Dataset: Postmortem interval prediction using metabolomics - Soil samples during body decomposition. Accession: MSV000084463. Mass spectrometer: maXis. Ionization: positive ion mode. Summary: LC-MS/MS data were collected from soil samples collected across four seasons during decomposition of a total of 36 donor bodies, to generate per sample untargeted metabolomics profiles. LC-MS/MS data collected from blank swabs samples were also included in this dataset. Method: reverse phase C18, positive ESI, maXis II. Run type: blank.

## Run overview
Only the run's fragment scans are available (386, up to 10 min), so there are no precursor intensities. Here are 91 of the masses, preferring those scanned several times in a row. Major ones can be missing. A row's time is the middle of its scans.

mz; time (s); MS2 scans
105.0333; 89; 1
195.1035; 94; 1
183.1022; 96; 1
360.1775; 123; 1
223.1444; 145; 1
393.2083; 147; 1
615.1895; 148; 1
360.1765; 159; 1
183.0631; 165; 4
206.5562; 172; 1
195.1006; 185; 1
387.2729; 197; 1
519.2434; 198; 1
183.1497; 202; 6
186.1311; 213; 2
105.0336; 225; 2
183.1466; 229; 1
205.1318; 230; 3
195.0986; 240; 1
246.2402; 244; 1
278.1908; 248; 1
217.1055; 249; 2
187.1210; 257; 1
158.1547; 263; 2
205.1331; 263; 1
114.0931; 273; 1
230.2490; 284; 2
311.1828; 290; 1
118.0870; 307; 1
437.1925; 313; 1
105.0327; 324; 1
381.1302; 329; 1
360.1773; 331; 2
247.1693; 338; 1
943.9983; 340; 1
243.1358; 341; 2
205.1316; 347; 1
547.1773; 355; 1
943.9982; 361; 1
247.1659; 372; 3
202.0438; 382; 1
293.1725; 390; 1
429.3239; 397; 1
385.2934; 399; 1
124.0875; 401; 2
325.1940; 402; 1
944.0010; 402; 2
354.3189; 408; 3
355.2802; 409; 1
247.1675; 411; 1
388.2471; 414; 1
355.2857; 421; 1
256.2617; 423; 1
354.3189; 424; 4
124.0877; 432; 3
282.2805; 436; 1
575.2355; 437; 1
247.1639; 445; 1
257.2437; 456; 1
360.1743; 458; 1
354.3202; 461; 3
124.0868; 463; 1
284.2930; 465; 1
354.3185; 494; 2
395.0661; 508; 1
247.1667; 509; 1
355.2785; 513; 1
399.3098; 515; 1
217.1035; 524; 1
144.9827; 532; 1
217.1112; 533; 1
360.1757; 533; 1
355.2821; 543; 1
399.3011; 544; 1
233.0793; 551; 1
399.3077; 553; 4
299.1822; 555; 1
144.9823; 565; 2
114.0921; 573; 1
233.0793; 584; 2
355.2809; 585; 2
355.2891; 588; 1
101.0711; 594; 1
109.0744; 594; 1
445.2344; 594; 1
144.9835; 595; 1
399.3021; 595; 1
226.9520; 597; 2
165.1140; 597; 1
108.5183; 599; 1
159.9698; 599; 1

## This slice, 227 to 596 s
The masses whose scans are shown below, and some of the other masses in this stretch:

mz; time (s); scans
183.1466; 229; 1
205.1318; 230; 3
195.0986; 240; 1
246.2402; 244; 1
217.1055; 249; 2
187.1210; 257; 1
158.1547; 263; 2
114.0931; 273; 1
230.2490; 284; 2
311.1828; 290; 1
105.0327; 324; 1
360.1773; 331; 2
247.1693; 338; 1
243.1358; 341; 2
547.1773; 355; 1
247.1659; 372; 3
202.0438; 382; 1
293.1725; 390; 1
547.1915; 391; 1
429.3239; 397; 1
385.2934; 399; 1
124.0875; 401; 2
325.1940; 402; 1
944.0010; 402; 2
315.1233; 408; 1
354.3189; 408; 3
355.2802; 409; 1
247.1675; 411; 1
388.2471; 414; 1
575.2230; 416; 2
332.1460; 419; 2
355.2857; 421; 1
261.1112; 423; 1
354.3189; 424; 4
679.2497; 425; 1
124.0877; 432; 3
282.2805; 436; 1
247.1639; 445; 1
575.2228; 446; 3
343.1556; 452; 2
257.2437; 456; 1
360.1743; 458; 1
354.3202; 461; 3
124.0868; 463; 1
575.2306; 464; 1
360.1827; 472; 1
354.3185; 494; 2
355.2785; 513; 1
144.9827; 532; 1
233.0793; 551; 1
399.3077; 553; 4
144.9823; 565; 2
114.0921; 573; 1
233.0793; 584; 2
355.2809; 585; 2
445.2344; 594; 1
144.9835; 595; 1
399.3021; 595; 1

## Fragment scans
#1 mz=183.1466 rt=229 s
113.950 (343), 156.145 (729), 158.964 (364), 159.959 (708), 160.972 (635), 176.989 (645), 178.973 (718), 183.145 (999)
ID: Tentative composition C10H19N2O+. This scan alone may not settle the call.

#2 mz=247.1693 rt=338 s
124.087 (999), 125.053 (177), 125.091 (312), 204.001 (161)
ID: Tentative composition C16H23O2+. (p = 0.51)

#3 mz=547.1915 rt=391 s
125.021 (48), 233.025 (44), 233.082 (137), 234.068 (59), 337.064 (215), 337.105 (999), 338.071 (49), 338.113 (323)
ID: Ranked ion formulas (unconfirmed): C26H31N2O11+, score 0.10. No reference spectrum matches.

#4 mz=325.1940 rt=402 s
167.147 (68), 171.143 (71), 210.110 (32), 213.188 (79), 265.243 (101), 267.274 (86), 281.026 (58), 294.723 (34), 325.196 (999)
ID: Tentative composition C16H30NaO5+. Another ion of the same compound would help confirm this.

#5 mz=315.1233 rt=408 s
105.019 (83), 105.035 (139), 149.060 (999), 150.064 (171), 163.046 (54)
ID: Likely Diethylene glycol dibenzoate, O=C(OCCOCCOC(=O)c1ccccc1)c1ccccc1 (C18H18O5, [M+H]+). (p = 0.88).
Ranked candidates for C18H18O5 [M+H]+:
  88% Diethylene glycol dibenzoate, O=C(OCCOCCOC(=O)c1ccccc1)c1ccccc1
  12% other
Peak assignments:
  105.019 C3H5O4+
  105.035 C7H5O+ benzoyl
  149.060 C9H9O2+ (piece *CCOC(=O)c1ccccc1)

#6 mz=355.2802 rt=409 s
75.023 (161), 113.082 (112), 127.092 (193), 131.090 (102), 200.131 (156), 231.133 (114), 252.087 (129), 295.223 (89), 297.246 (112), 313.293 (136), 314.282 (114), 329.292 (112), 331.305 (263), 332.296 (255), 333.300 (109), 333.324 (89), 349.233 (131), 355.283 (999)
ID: Tentative composition C21H39O4+. This scan alone may not settle the call.

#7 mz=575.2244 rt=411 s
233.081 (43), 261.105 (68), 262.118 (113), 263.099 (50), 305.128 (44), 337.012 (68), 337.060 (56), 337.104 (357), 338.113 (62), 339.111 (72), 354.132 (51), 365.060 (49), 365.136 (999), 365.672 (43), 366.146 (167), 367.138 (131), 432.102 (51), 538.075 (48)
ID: Likely formula C31H36O9 ([M+Na]+, ion C31H36NaO9+). This scan alone may not settle the call. (p = 0.74).
Peak assignments:
  233.081 C13H13O4+
  365.060 C18H14NaO7+

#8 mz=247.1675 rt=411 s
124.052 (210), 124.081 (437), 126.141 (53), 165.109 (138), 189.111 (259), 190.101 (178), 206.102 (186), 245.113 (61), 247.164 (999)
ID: Tentative composition C12H19N6+. This scan alone may not settle the call.

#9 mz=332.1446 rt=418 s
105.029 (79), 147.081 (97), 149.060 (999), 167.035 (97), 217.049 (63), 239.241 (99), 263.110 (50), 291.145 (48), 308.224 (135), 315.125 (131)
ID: Composition C18H22NO5+; not identified further. This scan alone may not settle the call. (p = 0.92).
Peak assignments:
  147.081 C10H11O+
  149.060 C9H9O2+
  167.035 C8H7O4+
  217.049 C12H9O4+
  315.125 C18H19O5+

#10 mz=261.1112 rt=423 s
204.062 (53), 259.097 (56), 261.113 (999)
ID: Tentative composition C13H18NaO4+. Another ion of the same compound would help confirm this.

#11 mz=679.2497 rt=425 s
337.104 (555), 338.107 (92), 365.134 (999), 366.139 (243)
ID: Ranked ion formulas (unconfirmed): C40H39O10+, score 0.22. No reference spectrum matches.

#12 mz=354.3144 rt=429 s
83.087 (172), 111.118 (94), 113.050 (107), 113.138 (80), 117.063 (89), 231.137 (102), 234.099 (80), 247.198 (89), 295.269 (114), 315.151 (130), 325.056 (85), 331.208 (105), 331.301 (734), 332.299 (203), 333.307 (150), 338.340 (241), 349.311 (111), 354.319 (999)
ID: Low-mass fragments fit 111.118 C8H15+, 83.087 C6H11+. Formula: undetermined. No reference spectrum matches.

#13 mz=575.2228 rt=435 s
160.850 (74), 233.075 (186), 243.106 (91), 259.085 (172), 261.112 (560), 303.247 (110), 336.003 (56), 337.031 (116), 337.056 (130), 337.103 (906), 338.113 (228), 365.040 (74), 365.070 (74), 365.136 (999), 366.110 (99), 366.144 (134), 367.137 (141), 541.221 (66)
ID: Likely formula C31H36O9 ([M+Na]+, ion C31H36NaO9+). (p = 0.76).
Peak assignments:
  243.106 C8H19O8+

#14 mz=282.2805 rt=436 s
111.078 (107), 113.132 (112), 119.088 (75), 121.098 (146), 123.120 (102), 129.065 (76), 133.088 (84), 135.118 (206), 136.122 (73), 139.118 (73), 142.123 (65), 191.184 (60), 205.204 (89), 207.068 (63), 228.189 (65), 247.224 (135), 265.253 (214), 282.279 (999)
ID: Tentative composition C18H36NO+.

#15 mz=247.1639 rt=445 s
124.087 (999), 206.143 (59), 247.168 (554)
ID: Composition C12H19N6+; not identified further. This scan alone may not settle the call. (p = 0.91).
Peak assignments:
  124.087 C6H10N3+
  247.168 C12H19N6+ precursor

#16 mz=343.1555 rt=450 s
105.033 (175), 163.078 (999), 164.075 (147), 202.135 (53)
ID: Composition C20H23O5+; not identified further. This scan alone may not settle the call. Much of the strong signal is not assigned to this ion.

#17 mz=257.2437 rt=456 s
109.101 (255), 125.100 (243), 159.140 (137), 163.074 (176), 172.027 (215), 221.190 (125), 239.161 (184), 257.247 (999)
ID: Tentative composition C16H33O2+. This scan alone may not settle the call.

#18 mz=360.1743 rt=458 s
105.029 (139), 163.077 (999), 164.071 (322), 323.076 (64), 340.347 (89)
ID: Tentative composition C20H26NO5+. (p = 0.57).
Peak assignments:
  163.077 C10H11O2+
  164.071 C9H10NO2+

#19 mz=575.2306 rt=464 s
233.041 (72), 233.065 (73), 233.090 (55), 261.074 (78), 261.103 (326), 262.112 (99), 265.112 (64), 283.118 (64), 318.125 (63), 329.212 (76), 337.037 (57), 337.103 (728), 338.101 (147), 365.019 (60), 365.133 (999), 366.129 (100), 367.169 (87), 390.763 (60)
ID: Tentative composition C31H36NaO9+. This scan alone may not settle the call. (p = 0.68).
Peak assignments:
  337.103 C18H18NaO5+
  365.133 C20H22NaO5+

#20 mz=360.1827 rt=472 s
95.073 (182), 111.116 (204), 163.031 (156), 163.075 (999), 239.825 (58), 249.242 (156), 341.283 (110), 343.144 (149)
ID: Tentatively Di(propylene glycol) dibenzoate, CC(COCC(C)OC(=O)c1ccccc1)OC(=O)c1ccccc1 (C20H22O5, [M+NH4]+). This scan alone may not settle the call. (p = 0.52).
Ranked candidates for C20H22O5 [M+NH4]+:
  52% Di(propylene glycol) dibenzoate, CC(COCC(C)OC(=O)c1ccccc1)OC(=O)c1ccccc1
  9% 2-(2-benzoyloxypropoxy)propyl benzoate, CC(COC(=O)c1ccccc1)OCC(C)OC(=O)c1ccccc1
  4% 2-(1-benzoyloxypropan-2-yloxy)propyl benzoate, CC(COC(=O)c1ccccc1)OC(C)COC(=O)c1ccccc1
  3% 3-(3-benzoyloxypropoxy)propyl benzoate, O=C(OCCCOCCCOC(=O)c1ccccc1)c1ccccc1
  32% other
Peak assignments:
  111.116 C8H15+
  163.075 C10H11O2+

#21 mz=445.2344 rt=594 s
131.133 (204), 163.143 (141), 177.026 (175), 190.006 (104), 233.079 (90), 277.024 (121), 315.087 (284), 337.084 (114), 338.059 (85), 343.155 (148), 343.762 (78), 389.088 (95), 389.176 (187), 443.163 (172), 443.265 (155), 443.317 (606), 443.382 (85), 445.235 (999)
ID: Mass differences fit C4H8 to 389.176. Low-mass fragments fit 163.143 C7H19N2O2+. Formula: undetermined. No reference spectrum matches.

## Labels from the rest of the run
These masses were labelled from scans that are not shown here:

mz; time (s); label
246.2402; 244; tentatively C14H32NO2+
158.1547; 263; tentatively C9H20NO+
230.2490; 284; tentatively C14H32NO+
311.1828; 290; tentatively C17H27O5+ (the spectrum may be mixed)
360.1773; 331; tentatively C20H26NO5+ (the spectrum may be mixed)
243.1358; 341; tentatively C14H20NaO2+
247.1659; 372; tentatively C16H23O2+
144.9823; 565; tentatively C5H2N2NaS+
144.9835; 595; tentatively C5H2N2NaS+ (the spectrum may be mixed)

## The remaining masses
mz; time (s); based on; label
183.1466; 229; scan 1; tentatively C10H19N2O+
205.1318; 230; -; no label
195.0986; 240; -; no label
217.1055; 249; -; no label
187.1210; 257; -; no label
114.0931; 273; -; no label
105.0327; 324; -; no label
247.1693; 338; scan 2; tentatively C16H23O2+
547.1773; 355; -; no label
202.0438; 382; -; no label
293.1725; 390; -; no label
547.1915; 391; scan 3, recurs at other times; no label (perhaps background, or a peak's tail)
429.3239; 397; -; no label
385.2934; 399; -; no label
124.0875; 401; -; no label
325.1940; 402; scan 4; tentatively C16H30NaO5+
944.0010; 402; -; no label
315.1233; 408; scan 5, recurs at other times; likely Diethylene glycol dibenzoate, C18H18O5 [M+H]+, usually a lab contaminant (perhaps background, or a peak's tail)
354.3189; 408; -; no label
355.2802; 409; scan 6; tentatively C21H39O4+
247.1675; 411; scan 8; tentatively C12H19N6+
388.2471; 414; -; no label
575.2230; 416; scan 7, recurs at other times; probably C31H36O9 [M+Na]+ (perhaps background, or a peak's tail)
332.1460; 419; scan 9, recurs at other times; probably C18H22NO5+ (perhaps background, or a peak's tail)
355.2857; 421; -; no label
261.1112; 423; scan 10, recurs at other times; tentatively C13H18NaO4+ (perhaps background, or a peak's tail)
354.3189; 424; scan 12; no label
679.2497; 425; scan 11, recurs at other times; no label (perhaps background, or a peak's tail)
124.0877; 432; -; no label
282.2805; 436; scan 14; tentatively C18H36NO+
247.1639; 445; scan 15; probably C12H19N6+
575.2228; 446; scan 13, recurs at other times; probably C31H36O9 [M+Na]+ (perhaps background, or a peak's tail)
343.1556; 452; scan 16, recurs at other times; probably C20H23O5+ (the spectrum may be mixed) (perhaps background, or a peak's tail)
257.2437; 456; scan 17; tentatively C16H33O2+
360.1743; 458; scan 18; tentatively C20H26NO5+
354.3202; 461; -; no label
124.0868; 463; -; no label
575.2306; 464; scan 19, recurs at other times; tentatively C31H36NaO9+ (perhaps background, or a peak's tail)
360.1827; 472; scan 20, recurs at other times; tentatively Di(propylene glycol) dibenzoate, C20H22O5 [M+NH4]+, usually a lab contaminant (perhaps background, or a peak's tail)
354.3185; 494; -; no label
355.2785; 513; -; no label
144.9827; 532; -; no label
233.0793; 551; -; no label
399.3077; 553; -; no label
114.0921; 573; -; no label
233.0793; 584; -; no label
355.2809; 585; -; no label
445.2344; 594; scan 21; no label
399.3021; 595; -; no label